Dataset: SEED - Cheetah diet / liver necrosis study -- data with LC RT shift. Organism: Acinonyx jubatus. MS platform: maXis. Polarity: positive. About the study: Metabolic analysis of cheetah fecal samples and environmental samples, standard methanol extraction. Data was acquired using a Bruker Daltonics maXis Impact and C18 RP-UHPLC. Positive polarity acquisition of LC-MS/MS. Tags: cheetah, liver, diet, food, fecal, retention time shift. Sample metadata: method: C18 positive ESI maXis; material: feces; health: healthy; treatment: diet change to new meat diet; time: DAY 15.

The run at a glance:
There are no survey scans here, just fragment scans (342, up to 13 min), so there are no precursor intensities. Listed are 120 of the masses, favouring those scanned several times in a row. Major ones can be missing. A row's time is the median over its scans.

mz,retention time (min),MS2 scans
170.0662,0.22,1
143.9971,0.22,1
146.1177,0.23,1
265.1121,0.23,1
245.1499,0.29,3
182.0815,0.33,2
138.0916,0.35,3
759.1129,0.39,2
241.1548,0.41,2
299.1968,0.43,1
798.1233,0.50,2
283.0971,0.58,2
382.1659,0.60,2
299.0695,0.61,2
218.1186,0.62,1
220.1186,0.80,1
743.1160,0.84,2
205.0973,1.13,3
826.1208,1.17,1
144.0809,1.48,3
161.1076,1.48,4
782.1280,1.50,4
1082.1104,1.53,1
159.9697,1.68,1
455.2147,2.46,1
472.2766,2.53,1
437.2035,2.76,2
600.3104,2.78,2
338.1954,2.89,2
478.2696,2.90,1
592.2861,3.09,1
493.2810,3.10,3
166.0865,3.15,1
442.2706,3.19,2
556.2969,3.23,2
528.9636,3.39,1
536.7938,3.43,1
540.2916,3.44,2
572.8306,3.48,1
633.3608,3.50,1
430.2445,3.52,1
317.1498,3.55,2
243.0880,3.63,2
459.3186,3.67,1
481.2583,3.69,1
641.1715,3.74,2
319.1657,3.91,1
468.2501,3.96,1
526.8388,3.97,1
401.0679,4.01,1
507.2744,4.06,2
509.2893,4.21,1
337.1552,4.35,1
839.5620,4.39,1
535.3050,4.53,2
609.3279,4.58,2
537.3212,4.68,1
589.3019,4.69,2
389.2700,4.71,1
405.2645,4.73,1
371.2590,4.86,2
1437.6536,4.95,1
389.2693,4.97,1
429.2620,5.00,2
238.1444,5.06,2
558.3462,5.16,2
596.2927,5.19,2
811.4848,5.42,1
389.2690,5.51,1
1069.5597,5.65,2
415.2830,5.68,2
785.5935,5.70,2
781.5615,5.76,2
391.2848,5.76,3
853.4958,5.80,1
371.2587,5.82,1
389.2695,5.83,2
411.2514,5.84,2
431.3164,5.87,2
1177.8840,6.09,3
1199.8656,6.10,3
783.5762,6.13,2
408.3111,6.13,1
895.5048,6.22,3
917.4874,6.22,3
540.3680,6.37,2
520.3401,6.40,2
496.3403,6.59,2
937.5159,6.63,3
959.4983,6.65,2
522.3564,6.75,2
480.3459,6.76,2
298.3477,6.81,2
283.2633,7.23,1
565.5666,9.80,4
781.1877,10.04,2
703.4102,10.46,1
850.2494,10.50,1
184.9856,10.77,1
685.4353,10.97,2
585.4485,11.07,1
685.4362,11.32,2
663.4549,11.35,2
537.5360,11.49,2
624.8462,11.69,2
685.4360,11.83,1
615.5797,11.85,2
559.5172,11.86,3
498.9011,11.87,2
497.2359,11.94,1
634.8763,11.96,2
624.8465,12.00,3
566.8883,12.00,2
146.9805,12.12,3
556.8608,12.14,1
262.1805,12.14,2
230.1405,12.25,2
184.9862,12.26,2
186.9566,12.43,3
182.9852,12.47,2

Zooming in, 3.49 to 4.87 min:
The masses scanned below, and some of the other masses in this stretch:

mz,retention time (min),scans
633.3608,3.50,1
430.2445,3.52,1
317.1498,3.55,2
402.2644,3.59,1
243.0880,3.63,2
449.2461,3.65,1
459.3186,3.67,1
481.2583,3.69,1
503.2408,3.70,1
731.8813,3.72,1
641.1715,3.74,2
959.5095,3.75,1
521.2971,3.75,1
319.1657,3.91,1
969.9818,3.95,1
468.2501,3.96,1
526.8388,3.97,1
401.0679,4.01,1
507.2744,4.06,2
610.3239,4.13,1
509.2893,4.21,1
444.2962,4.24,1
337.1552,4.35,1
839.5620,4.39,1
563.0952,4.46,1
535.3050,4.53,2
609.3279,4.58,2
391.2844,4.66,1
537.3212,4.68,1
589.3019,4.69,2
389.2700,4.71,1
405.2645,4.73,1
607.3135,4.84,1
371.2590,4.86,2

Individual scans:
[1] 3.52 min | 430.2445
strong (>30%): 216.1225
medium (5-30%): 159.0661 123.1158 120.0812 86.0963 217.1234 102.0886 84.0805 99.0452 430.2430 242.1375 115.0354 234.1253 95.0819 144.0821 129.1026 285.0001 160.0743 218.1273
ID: Likely COC(=O)CCC(=O)OCCN1C(C)(C)CC(OC(=O)CCC(=O)OC)CC1(C)C (C21H35NO8, [M+H]+). Confidence 0.76. Likely class: Carboxylic acids and derivatives.
Candidates for C21H35NO8 [M+H]+, with the chance of each:
- COC(=O)CCC(=O)OCCN1C(C)(C)CC(OC(=O)CCC(=O)OC)CC1(C)C: 0.76
- not listed: 0.24
Peak formulas, by exact mass:
- 430.2430: precursor
- 216.1225: C10H18NO4+
- 159.0661: C7H11O4+
- 120.0812: C8H10N+
- 99.0452: C5H7O2+
- 86.0963: C5H12N+
- 84.0805: C5H10N+ tetrahydropyridinium (piperidine type)

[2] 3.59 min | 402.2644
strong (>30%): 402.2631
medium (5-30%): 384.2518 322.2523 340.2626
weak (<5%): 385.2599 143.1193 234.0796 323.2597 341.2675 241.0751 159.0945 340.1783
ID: Best ion formula, uncertain: C24H36NO4+. A better scan would help confirm this.

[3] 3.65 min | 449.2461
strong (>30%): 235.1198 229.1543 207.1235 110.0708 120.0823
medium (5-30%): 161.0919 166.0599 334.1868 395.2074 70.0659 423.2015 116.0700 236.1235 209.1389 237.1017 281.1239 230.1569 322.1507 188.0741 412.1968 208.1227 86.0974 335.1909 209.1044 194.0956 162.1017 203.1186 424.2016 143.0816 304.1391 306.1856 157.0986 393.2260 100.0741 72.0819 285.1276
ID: Reads as magnesium adduct ion (MgC17H37N4O8+). Confidence 0.81.

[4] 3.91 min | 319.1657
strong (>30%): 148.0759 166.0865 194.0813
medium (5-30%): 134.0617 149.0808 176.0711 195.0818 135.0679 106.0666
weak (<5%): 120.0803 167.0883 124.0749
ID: Ion C17H23N2O4+, likely [M+H]+ of C17H22N2O4; structure open. Confidence 0.88.
Peak formulas, by exact mass:
- 194.0813: C10H12NO3+
- 176.0711: C10H10NO2+
- 166.0865: C9H12NO2+
- 148.0759: C9H10NO+
- 120.0803: C8H10N+

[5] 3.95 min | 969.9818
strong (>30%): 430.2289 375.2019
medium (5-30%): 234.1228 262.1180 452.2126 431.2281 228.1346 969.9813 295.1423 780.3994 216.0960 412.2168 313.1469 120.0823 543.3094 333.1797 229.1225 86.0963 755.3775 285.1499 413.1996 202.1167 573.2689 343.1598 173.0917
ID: Small ions: 173.0917 C7H13N2O3+, 86.0963 C5H12N+. No confident formula. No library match.

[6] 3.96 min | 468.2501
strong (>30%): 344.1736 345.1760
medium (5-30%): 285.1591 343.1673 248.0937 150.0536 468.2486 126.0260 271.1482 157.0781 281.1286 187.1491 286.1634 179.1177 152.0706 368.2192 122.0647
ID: Best ion formula, uncertain: C26H34N3O5+. May be an in-source fragment. Confidence 0.85.
Peak formulas, by exact mass:
- 468.2486: precursor
- 368.2192: C18H30N3O5+
- 344.1736: C19H24N2O4+•
- 285.1591: C17H21N2O2+
- 281.1286: C17H17N2O2+
- 271.1482: C21H19+
- 187.1491: C14H19+
- 179.1177: C10H15N2O+
- 152.0706: C8H10NO2+

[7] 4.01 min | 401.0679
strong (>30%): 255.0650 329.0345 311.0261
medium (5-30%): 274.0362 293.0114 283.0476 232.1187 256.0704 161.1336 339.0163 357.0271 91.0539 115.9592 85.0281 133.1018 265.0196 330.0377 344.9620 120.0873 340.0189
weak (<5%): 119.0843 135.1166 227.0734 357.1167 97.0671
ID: Likely siloxane background ion. A better scan would help confirm this. Confidence 0.93.

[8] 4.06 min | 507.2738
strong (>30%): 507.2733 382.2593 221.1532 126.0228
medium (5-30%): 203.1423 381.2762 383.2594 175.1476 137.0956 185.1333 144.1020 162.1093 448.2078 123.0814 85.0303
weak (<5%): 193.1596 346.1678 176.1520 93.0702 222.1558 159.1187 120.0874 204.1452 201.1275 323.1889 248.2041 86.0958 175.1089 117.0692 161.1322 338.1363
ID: Best ion formula, uncertain: C23H43N2O8S+. Confidence 0.51.
Peak formulas, by exact mass:
- 507.2733: precursor
- 383.2594: C17H39N2O5S+
- 382.2593: C21H36NO5+
- 381.2762: C21H37N2O4+
- 346.1678: C16H28NO5S+
- 323.1889: C15H31O5S+
- 221.1532: C14H21O2+
- 201.1275: C14H17O+
- 193.1596: C13H21O+
- 185.1333: C14H17+
- 175.1476: C13H19+
- 144.1020: C7H14NO2+
- 137.0956: C9H13O+
- 126.0228: C2H8NO3S+
- 123.0814: C8H11O+
- 93.0702: C7H9+

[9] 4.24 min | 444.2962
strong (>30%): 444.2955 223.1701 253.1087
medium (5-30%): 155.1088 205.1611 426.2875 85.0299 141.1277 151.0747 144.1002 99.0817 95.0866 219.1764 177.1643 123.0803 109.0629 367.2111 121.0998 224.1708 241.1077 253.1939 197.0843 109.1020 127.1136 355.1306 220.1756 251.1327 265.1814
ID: Best ion formula, uncertain: C23H42NO7+. A better scan would help confirm this.

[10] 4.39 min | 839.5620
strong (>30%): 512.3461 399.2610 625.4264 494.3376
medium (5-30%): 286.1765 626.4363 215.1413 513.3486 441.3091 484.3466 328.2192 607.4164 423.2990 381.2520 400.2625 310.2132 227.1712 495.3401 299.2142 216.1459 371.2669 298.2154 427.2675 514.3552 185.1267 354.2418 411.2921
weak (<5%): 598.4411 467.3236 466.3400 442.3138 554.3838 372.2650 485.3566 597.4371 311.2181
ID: Best ion formula, uncertain: C48H80NaO10+. A better scan would help confirm this. Confidence 0.56.
Candidates for C24H40O5 [2M+Na]+, with the chance of each:
- cholic acid, CC(CCC(=O)O)C1CCC2C3C(O)CC4CC(O)CCC4(C)C3CC(O)C12C: 0.11
- 3a,4b,12a-Trihydroxy-5b-cholanoic acid, CC(CCC(=O)O)C1CCC2C3CCC4C(O)C(O)CCC4(C)C3CC(O)C12C: 0.03
- not listed: 0.86
Peak formulas, by exact mass:
- 607.4164: C33H60NaO8+
- 512.3461: C30H49NaO5+•
- 494.3376: C30H47NaO4+•
- 467.3236: C23H47O9+
- 427.2675: C21H40NaO7+
- 399.2610: C18H39O9+
- 328.2192: C25H28+•
- 310.2132: C18H30O4+•
- 215.1413: C13H20NaO+

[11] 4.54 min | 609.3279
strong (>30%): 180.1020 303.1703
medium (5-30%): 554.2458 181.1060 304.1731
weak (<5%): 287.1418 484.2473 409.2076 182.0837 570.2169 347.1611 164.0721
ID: Ion C33H45N4O7+, likely [M+H]+ of C33H44N4O7; structure open. Confidence 0.86. Likely class: Tetrapyrroles and derivatives.
Peak formulas, by exact mass:
- 484.2473: C31H34NO4+
- 303.1703: C17H23N2O3+
- 180.1020: C10H14NO2+

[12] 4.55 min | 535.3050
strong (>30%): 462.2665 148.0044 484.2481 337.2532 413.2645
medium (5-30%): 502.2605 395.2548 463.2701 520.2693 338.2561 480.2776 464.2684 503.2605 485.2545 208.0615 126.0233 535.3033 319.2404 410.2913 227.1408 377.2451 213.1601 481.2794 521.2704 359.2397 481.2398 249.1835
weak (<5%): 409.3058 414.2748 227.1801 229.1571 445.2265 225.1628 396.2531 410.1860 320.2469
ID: Ion C25H47N2O8S+, likely [M+H]+ of C25H46N2O8S; structure open. A better scan would help confirm this. Confidence 0.76.
Candidates for C25H46N2O8S [M+H]+, with the chance of each:
- C[N+](C)(C)CC(CC(=O)[O-])OC(=O)CCCCCCCC=CCCCCCC(=O)NCCS(=O)(=O)O (in silico): 0.16
- not listed: 0.84
Peak formulas, by exact mass:
- 535.3033: precursor
- 502.2605: C25H42O8S+•
- 484.2481: C25H40O7S+•
- 413.2645: C21H37N2O6+
- 410.2913: C23H40NO5+
- 409.3058: C23H41N2O4+
- 395.2548: C21H35N2O5+
- 359.2397: C23H35OS+
- 227.1801: C17H23+
- 213.1601: C11H21N2O2+
- 208.0615: C10H10NO4+

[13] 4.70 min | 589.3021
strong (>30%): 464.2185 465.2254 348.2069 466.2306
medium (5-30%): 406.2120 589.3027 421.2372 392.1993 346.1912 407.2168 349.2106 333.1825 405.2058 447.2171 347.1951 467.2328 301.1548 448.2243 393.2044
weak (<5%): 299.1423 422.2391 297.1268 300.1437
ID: Ion C33H41N4O6+, likely [M+H]+ of C33H40N4O6; structure open. Confidence 0.87.
Candidates for C33H40N4O6 [M+H]+, with the chance of each:
- CC=C1C(=CC2=NC(=Cc3[nH]c(CC4NC(=O)C(CC)=C4C)c(C)c3CCC(=O)O)C(CCC(=O)O)=C2C)NC(=O)C1C (in silico): 0.13
- not listed: 0.87
Peak formulas, by exact mass:
- 589.3027: precursor
- 465.2254: C26H31N3O5+•
- 464.2185: C26H30N3O5+
- 448.2243: C26H30N3O4+
- 447.2171: C28H31O5+
- 421.2372: C27H33O4+
- 406.2120: C24H28N3O3+
- 405.2058: C26H29O4+
- 348.2069: C22H26N3O+
- 346.1912: C22H24N3O+
- 333.1825: C18H25N2O4+
- 301.1548: C17H21N2O3+

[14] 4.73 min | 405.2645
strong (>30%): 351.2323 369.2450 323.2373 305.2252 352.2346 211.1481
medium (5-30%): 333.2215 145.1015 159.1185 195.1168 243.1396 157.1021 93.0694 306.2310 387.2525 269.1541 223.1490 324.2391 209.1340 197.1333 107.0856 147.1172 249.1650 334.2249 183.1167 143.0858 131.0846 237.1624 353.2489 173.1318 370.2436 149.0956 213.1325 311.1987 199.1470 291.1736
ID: [M+H]+ of C24H36O5; probably 3a-7,12-diketo-cholanic-acid, CC(CCC(=O)O)C1CCC2C3C(=O)CC4CC(O)CCC4(C)C3CC(=O)C12C or a near isomer. Confidence 0.81. Likely class: Steroids and steroid derivatives.
Candidates for C24H36O5 [M+H]+, with the chance of each:
- 3a-7,12-diketo-cholanic-acid, CC(CCC(=O)O)C1CCC2C3C(=O)CC4CC(O)CCC4(C)C3CC(=O)C12C: 0.44
- CC(CCC(=O)O)C1CC(=O)C2=C3CCC4CC(O)CCC4(C)C3CC(O)C21C: 0.05
- CC12CCC(O)CC1CC(=O)C1(C)C2CC(=O)C2(C)C(CCCC(=O)O)CCC21: 0.05
- 3alpha-Hydroxy-11,12-dioxo-5beta-cholan-24-oic Acid, CC(CCC(=O)O)C1CCC2C3CCC4CC(O)CCC4(C)C3C(=O)C(=O)C12C: 0.04
- 2beta,3beta-Dihydroxy-6-oxo-5alpha-chol-7-en-24-oic acid, CC(CCC(=O)O)C1CCC2C3=CC(=O)C4CC(O)C(O)CC4(C)C3CCC21C: 0.03
- not listed: 0.39
Peak formulas, by exact mass:
- 387.2525: C24H35O4+ (H2O lost)
- 351.2323: C24H31O2+ (3 H2O lost)
- 333.2215: C24H29O+
- 323.2373: C23H31O+
- 291.1736: C21H23O+
- 211.1481: C16H19+
- 197.1333: C15H17+
- 195.1168: C15H15+
- 183.1167: C14H15+
- 173.1318: C13H17+
- 157.1021: C12H13+
- 149.0956: C10H13O+
- 147.1172: C11H15+
- 145.1015: C11H13+
- 143.0858: C11H11+
- 107.0856: C8H11+
- 93.0694: C7H9+

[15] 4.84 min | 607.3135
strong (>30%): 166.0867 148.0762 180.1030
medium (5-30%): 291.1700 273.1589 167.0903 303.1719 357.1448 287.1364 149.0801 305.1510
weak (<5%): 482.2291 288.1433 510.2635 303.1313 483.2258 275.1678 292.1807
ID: Ion C33H43N4O7+, likely [M+H]+ of C33H42N4O7; structure open. Confidence 0.72. Likely class: Tetrapyrroles and derivatives.
Peak formulas, by exact mass:
- 482.2291: C26H32N3O6+
- 357.1448: C19H21N2O5+
- 305.1510: C16H21N2O4+
- 303.1719: C17H23N2O3+
- 291.1700: C16H23N2O3+
- 180.1030: C10H14NO2+
- 166.0867: C9H12NO2+
- 148.0762: C9H10NO+

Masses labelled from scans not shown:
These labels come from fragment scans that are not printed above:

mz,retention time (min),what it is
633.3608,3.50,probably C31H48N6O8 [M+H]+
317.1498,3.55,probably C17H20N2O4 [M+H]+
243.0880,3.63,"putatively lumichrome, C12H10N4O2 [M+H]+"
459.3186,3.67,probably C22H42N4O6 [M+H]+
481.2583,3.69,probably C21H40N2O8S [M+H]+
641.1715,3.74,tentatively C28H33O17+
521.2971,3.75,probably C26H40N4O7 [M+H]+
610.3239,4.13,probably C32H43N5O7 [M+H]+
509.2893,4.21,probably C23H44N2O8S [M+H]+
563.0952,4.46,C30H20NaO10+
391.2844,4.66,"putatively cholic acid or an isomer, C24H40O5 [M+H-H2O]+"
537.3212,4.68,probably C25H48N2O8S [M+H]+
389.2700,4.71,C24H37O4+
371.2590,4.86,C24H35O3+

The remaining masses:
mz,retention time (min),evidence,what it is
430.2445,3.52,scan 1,"likely COC(=O)CCC(=O)OCCN1C(C)(C)CC(OC(=O)CCC(=O)OC)CC1(C)C, C21H35NO8 [M+H]+, usually a lab contaminant"
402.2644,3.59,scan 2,tentatively C24H36NO4+
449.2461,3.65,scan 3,probably a magnesium adduct ion
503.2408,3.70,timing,probably [M+Na]+ of the molecule that gives 481.2583 (C21H40N2O8S)
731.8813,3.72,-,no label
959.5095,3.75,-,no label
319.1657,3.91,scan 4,probably C17H22N2O4 [M+H]+
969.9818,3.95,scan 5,no label
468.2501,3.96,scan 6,tentatively C26H34N3O5+
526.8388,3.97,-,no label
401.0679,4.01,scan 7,probably a siloxane background ion
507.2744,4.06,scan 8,tentatively C23H43N2O8S+
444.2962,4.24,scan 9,tentatively C23H42NO7+
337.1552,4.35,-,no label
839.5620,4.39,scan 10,tentatively C48H80NaO10+
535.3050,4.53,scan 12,probably C25H46N2O8S [M+H]+
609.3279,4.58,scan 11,probably C33H44N4O7 [M+H]+
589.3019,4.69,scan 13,probably C33H40N4O6 [M+H]+
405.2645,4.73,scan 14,"likely 3a-7,12-diketo-cholanic-acid or an isomer, C24H36O5 [M+H]+"
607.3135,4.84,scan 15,probably C33H42N4O7 [M+H]+

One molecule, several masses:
- At 3.69 min, 2 masses probably come from one molecule, C21H40N2O8S: 481.2583 [M+H]+ and 503.2408 [M+Na]+.